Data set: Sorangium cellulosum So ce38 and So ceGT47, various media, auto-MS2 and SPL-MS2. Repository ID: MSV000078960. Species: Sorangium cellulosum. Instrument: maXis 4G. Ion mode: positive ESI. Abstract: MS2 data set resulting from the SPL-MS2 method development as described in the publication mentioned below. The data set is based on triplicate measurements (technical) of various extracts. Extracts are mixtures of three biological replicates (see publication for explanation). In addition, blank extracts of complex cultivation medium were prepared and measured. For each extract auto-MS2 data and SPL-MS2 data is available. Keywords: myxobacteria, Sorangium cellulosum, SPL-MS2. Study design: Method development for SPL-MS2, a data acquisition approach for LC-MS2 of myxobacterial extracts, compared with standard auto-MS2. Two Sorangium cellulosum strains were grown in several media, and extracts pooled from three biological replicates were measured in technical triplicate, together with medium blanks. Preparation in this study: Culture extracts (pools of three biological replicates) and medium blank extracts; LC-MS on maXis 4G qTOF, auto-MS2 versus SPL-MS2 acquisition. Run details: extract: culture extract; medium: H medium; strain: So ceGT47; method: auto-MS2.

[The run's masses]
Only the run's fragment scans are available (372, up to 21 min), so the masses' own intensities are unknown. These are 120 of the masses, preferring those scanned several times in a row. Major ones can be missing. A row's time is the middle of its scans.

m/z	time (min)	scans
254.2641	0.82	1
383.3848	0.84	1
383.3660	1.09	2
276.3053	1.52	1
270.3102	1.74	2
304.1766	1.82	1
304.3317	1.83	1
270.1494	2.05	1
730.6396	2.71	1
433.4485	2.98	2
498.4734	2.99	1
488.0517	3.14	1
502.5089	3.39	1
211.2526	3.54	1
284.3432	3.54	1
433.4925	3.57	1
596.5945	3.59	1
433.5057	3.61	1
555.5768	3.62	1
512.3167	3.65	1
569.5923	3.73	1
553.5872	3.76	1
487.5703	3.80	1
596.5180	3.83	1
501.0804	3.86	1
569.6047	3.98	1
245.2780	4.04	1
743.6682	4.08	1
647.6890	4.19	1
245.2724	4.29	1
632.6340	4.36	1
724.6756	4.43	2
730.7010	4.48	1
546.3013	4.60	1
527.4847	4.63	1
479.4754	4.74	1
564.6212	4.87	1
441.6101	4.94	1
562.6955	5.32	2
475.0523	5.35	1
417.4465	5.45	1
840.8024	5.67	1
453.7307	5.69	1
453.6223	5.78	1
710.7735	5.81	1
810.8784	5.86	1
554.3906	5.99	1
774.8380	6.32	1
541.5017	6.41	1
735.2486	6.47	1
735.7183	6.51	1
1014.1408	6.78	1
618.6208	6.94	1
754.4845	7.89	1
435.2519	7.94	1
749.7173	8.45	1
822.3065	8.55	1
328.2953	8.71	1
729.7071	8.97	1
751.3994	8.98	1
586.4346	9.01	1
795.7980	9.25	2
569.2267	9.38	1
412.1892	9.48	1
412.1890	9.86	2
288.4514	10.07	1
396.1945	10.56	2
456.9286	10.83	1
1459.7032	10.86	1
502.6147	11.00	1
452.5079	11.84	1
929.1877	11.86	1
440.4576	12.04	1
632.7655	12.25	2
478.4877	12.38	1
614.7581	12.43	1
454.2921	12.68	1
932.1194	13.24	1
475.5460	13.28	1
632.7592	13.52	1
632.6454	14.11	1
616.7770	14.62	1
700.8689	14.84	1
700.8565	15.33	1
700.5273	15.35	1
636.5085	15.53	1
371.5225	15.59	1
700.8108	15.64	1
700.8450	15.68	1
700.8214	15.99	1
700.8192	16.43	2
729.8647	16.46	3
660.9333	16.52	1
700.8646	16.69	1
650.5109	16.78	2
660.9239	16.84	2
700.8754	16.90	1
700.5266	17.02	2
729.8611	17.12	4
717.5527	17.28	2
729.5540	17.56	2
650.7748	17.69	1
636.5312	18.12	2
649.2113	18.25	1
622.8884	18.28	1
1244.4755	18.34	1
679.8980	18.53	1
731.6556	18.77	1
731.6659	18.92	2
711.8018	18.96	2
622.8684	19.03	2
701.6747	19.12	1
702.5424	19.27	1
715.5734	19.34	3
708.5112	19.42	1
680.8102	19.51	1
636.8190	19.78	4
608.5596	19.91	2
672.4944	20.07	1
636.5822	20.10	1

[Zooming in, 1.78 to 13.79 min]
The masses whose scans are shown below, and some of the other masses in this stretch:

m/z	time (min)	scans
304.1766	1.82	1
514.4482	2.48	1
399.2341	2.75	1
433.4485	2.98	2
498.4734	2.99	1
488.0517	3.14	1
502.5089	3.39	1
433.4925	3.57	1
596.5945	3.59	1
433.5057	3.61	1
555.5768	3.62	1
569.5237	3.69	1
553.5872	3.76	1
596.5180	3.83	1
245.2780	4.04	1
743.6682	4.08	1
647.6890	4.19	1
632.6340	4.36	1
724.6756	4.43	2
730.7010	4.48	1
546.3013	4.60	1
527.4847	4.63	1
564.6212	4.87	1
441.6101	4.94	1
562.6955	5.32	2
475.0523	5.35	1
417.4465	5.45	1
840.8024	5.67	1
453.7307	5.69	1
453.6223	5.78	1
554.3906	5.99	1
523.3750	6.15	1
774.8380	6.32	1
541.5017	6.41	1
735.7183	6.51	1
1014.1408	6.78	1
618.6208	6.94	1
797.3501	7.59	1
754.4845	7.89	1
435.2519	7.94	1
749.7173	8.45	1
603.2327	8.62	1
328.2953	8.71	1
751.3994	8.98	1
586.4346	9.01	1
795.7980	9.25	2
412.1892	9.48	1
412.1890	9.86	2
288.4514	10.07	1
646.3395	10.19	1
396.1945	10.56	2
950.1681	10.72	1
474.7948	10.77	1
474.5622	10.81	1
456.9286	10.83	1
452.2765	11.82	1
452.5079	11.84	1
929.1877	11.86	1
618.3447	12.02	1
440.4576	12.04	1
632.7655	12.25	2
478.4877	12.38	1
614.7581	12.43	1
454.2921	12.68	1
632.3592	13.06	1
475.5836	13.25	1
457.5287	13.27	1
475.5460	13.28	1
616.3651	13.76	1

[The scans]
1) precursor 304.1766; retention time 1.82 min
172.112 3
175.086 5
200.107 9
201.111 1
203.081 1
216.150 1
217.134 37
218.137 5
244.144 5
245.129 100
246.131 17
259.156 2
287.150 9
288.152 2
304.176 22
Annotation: Likely N=C(N)NCCCC1NC(=O)C(Cc2ccccc2)NC1=O or a close isomer (C15H21N5O2, [M+H]+). Confidence 0.75. Likely class: Carboxylic acids and derivatives.
Fragment ions:
- 304.176 C15H22N5O2+ precursor
- 287.150 C15H19N4O2+
- 245.129 C14H17N2O2+
- 244.144 C14H18N3O+
- 217.134 C13H17N2O+
- 200.107 C13H14NO+
- 175.086 C10H11N2O+

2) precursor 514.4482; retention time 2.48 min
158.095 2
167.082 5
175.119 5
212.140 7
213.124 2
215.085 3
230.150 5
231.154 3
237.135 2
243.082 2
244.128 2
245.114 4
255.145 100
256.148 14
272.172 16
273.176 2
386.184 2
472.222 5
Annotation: Ranked ion formulas (unconfirmed): C30H60NO5+, score 0.10. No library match.

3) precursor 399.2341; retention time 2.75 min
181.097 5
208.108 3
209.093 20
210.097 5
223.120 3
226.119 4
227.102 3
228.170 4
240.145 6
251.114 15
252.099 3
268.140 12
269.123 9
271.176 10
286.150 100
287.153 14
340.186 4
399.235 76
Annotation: Likely formula C17H30N6O5 ([M+H]+, ion C17H31N6O5+). Confidence 0.95.
Fragment ions:
- 399.235 C17H31N6O5+ precursor
- 340.186 C16H26N3O5+
- 286.150 C11H20N5O4+
- 271.176 C12H23N4O3+
- 269.123 C11H17N4O4+
- 268.140 C11H18N5O3+
- 251.114 C11H15N4O3+
- 240.145 C10H18N5O2+
- 209.093 C10H13N2O3+
- 181.097 C9H13N2O2+

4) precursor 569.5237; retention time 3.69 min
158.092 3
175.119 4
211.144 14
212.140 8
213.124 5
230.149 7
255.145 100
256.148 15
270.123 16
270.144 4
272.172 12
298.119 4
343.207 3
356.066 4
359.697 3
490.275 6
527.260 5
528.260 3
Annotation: Ranked ion formulas (unconfirmed): C34H69N2O4+, score 0.29. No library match.

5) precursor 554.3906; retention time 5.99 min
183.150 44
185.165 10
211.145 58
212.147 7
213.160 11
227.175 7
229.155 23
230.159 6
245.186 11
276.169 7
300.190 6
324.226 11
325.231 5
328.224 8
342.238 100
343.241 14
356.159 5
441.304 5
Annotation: Likely formula C28H51N5O6 ([M+H]+, ion C28H52N5O6+). Confidence 0.98.
Fragment ions:
- 441.304 C22H41N4O5+
- 342.238 C17H32N3O4+
- 328.224 C16H30N3O4+
- 276.169 C15H22N3O2+
- 245.186 C12H25N2O3+
- 229.155 C11H21N2O3+
- 227.175 C12H23N2O2+
- 213.160 C11H21N2O2+
- 211.145 C11H19N2O2+
- 185.165 C10H21N2O+
- 183.150 C10H19N2O+

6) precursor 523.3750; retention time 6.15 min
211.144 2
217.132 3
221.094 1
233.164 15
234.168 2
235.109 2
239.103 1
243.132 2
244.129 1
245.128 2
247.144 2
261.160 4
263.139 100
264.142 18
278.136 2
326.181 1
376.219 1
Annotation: Ranked ion formulas (unconfirmed): C26H55N2O6S+, score 0.12. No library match.

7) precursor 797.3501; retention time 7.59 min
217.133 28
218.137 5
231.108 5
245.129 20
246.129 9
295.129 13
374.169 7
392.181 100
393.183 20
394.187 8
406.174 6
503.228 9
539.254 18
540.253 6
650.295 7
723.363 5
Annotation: Tentative composition C39H53N6O10S+. Confidence 0.71.
Fragment ions:
- 723.363 C38H51N4O10+
- 245.129 C14H17N2O2+
- 231.108 C8H15N4O4+
- 217.133 C13H17N2O+

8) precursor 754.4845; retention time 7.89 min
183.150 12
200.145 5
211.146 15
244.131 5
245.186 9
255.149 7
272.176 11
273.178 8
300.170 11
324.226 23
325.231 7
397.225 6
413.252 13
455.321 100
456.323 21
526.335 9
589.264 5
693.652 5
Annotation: Tentative composition C40H64N7O7+. Confidence 0.80.
Fragment ions:
- 300.170 C17H22N3O2+
- 272.176 C16H22N3O+
- 255.149 C16H19N2O+
- 245.186 C12H25N2O3+
- 244.131 C11H14N7+
- 211.146 C11H19N2O2+
- 183.150 C10H19N2O+

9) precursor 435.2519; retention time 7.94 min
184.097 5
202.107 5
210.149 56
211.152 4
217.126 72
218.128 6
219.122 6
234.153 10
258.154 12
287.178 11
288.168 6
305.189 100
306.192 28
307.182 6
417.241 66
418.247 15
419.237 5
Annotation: Likely formula C20H38N2O6S ([M+H]+, ion C20H39N2O6S+). Confidence 0.97.
Fragment ions:
- 417.241 C20H37N2O5S+
- 307.182 C17H27N2OS+
- 305.189 C14H29N2O3S+
- 287.178 C14H27N2O2S+
- 234.153 C11H24NO2S+
- 219.122 C10H19O5+
- 217.126 C11H21O2S+
- 210.149 C12H20NO2+
- 202.107 C9H16NO4+
- 184.097 C9H14NO3+

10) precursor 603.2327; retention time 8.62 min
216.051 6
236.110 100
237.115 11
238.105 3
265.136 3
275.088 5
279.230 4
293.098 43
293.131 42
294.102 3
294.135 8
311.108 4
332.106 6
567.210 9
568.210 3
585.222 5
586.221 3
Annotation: No formula scored well. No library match.

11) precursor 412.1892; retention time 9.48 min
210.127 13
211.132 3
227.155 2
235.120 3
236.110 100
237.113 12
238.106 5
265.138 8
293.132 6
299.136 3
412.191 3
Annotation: Likely Lipothiazole D, CC(C)CCCCCc1nc(C=CC(=O)NCC(=O)NC(CO)C(=O)O)cs1 or a close isomer (C19H29N3O5S, [M+H]+). Confidence 0.76.
Fragment ions:
- 412.191 C19H30N3O5S+ precursor
- 293.132 C15H21N2O2S+
- 265.138 C14H21N2OS+
- 238.106 C12H16NO4+
- 236.110 C13H18NOS+

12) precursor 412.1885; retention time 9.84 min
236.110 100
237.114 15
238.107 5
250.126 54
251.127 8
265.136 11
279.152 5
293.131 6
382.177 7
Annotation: [M+H]+ of C19H29N3O5S: Lipothiazole D, CC(C)CCCCCc1nc(C=CC(=O)NCC(=O)NC(CO)C(=O)O)cs1, or an isomer much like it. Confidence 1.00. Likely class: Carboxylic acids and derivatives.
Fragment ions:
- 382.177 C18H28N3O4S+
- 293.131 C15H21N2O2S+
- 279.152 C15H23N2OS+
- 265.136 C14H21N2OS+
- 250.126 C14H20NOS+
- 238.107 C12H16NO4+
- 236.110 C13H18NOS+

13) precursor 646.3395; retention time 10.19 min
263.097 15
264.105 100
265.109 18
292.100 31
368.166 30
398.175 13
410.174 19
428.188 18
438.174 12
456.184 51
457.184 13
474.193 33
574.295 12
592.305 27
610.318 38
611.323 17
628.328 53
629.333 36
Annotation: Likely formula C35H51NO8S ([M+H]+, ion C35H52NO8S+). Confidence 0.94. Likely class: Azoles.
Fragment ions:
- 628.328 C35H50NO7S+
- 610.318 C35H48NO6S+
- 474.193 C25H32NO6S+
- 456.184 C25H30NO5S+
- 438.174 C22H30O7S+•
- 428.188 C24H30NO4S+
- 368.166 C22H26NO2S+
- 264.105 C14H18NO2S+
- 263.097 C14H17NO2S+•

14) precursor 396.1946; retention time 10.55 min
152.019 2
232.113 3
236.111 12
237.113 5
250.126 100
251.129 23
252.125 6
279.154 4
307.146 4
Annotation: Likely formula C19H29N3O4S ([M+H]+, ion C19H30N3O4S+). Confidence 0.85. Likely class: Carboxylic acids and derivatives.
Fragment ions:
- 250.126 C14H20NOS+
- 236.111 C13H18NOS+

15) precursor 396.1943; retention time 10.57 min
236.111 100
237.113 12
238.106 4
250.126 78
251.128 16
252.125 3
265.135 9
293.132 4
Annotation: Tentative composition C19H30N3O4S+. Confidence 0.78.
Fragment ions:
- 250.126 C14H20NOS+
- 238.106 C12H16NO4+
- 236.111 C13H18NOS+

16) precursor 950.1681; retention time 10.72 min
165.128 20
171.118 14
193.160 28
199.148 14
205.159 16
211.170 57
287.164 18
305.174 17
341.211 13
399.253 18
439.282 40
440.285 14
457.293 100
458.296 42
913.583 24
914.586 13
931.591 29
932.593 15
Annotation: Fragments with one fitting formula: 171.118 C13H15+, 165.128 C11H17O+. No formula scored well. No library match.

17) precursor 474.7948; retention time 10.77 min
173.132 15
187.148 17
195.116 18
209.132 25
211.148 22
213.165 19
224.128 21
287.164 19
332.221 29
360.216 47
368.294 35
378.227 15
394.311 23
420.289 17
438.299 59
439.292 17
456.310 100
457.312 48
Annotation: Fragments with one fitting formula: 173.132 C13H17+. No formula scored well. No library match.

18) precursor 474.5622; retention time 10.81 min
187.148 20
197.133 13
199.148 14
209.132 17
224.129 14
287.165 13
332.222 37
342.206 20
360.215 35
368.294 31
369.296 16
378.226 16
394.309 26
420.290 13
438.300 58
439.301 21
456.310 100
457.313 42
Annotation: No formula scored well. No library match.

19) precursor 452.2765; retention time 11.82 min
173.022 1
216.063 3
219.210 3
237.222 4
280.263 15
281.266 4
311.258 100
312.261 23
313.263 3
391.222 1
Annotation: [M+H]+ of LPE 16:1, C21H42NO7P (rule-based lipid annotation).
Fragment ions:
- 311.258 C19H35O3+
- 280.263 C18H34NO+

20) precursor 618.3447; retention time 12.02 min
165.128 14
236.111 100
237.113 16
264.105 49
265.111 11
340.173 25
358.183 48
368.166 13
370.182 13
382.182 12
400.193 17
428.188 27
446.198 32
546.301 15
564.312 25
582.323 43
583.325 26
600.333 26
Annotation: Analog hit: Thuggacin B | CC=C(C)C=C(C)C(O)C(C)C(O)C1OC(=O)C(CCCCCC)=Cc2csc(n2)C(C)C(O)CC(O)C=CC=CCC1O | [M+H]+ | delta -14.0157 | -CH2. So [M+H]+ of C34H51NO7S. Likely change: one CH2 fewer (demethylated form or lower homolog).
Fragment ions:
- 600.333 C34H50NO6S+
- 582.323 C34H48NO5S+
- 564.312 C34H46NO4S+
- 446.198 C24H32NO5S+
- 428.188 C24H30NO4S+
- 400.193 C23H30NO3S+
- 382.182 C23H28NO2S+
- 370.182 C22H28NO2S+
- 368.166 C22H26NO2S+
- 358.183 C21H28NO2S+
- 264.105 C14H18NO2S+
- 236.111 C13H18NOS+
- 165.128 C11H17O+

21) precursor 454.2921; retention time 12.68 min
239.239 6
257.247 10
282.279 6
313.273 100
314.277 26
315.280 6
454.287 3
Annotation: [M+H]+ of LPE 16:0, C21H44NO7P (rule-based lipid annotation).
Fragment ions:
- 454.287 C21H45NO7P+ precursor
- 313.273 C19H37O3+
- 282.279 C18H36NO+
- 257.247 C16H33O2+

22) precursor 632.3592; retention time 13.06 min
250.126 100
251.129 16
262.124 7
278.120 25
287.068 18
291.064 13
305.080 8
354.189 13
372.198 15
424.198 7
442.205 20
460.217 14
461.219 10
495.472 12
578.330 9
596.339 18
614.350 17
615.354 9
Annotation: Likely formula C35H53NO7S ([M+H]+, ion C35H54NO7S+). Confidence 0.94. Likely class: Azoles.
Candidates for C35H53NO7S [M+H]+, with the chance of each:
- Thuggacin A, CC=C(C)C=C(C)C(O)C(C)C(O)C(O)C1CC=CC=CC(O)CC(O)C(C)c2nc(cs2)C=C(CCCCCC)C(=O)O1: 0.05
- Thuggacin B, CC=C(C)C=C(C)C(O)C(C)C(O)C1OC(=O)C(CCCCCC)=Cc2csc(n2)C(C)C(O)CC(O)C=CC=CCC1O: 0.05
- other: 0.90
Fragment ions:
- 614.350 C35H52NO6S+
- 596.339 C35H50NO5S+
- 578.330 C35H48NO4S+
- 460.217 C25H34NO5S+
- 442.205 C25H32NO4S+
- 372.198 C22H30NO2S+
- 305.080 C19H13O4+
- 291.064 C18H11O4+
- 287.068 C19H11O3+
- 278.120 C15H20NO2S+
- 250.126 C14H20NOS+

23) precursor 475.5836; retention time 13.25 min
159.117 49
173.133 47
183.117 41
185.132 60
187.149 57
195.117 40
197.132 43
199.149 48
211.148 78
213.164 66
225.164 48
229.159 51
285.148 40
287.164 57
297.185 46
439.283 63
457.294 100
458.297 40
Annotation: Fragments with one fitting formula: 173.133 C13H17+, 159.117 C12H15+. No formula scored well. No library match.

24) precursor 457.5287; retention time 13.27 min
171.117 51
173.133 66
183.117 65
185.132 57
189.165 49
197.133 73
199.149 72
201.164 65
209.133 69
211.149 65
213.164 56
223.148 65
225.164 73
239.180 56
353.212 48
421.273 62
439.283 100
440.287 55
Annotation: Fragments with one fitting formula: 173.133 C13H17+, 171.117 C13H15+. No formula scored well. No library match.

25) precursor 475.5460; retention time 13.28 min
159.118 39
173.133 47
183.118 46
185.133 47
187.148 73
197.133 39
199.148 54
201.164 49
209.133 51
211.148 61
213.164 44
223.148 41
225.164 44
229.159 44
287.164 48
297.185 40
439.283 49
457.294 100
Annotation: Fragments with one fitting formula: 173.133 C13H17+, 159.118 C12H15+. No formula scored well. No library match.

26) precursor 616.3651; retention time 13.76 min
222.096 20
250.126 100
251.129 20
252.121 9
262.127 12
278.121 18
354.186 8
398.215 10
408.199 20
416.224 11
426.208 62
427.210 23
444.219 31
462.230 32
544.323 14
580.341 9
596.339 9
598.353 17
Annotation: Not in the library, but it fragments like Thuggacin A (CC=C(C)C=C(C)C(O)C(C)C(O)C(O)C1CC=CC=CC(O)CC(O)C(C)c2nc(cs2)C=C(CCCCCC)C(=O)O1) offset by -15.9949 = -O. So [M+H]+ of C35H53NO6S. The formula is firmer than the structure.
Fragment ions:
- 598.353 C35H52NO5S+
- 580.341 C35H50NO4S+
- 544.323 C35H46NO2S+
- 444.219 C25H34NO4S+
- 426.208 C25H32NO3S+
- 416.224 C24H34NO3S+
- 408.199 C22H32O5S+•
- 398.215 C24H32NO2S+
- 278.121 C15H20NO2S+
- 250.126 C14H20NOS+

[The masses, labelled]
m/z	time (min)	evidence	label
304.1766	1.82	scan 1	likely N=C(N)NCCCC1NC(=O)C(Cc2ccccc2)NC1=O or an isomer, C15H21N5O2 [M+H]+
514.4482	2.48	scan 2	not assigned
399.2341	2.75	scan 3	probably C17H30N6O5 [M+H]+
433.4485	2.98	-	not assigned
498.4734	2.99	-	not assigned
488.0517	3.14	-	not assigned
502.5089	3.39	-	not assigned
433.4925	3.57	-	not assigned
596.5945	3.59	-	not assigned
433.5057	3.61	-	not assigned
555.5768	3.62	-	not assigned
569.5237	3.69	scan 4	not assigned
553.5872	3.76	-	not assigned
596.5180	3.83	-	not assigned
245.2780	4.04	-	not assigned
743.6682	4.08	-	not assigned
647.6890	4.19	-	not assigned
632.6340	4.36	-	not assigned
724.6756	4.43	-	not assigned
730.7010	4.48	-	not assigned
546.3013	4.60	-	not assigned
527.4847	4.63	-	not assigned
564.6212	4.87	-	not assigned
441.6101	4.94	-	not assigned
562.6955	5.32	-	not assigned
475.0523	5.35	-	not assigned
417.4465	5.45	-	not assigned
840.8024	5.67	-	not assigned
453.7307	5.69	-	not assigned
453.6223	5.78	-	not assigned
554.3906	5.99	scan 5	probably C28H51N5O6 [M+H]+
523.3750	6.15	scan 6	not assigned
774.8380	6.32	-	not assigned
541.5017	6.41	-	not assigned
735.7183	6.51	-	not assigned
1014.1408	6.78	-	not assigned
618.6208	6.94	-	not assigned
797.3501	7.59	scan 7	tentatively C39H53N6O10S+
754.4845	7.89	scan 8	tentatively C40H64N7O7+
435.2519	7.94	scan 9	probably C20H38N2O6S [M+H]+
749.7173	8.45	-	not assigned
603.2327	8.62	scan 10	not assigned
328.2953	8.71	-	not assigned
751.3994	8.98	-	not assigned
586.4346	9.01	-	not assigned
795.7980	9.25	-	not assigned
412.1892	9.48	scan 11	likely Lipothiazole D or an isomer, C19H29N3O5S [M+H]+
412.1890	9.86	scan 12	Lipothiazole D or an isomer, C19H29N3O5S [M+H]+
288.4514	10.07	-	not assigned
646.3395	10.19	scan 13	probably C35H51NO8S [M+H]+
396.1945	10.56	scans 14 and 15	probably C19H29N3O4S [M+H]+
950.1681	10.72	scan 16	not assigned
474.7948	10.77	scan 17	not assigned
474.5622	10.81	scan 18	not assigned
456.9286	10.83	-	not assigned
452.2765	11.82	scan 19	LPE 16:1, C21H42NO7P [M+H]+
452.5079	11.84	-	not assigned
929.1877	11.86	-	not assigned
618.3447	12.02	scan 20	probably C34H51NO7S [M+H]+
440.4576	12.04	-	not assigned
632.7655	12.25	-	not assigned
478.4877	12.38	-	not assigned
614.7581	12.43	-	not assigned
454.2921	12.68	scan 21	LPE 16:0, C21H44NO7P [M+H]+
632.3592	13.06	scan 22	probably C35H53NO7S [M+H]+
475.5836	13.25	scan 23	not assigned
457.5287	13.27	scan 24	not assigned
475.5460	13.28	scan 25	not assigned
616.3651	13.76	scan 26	probably C35H53NO6S [M+H]+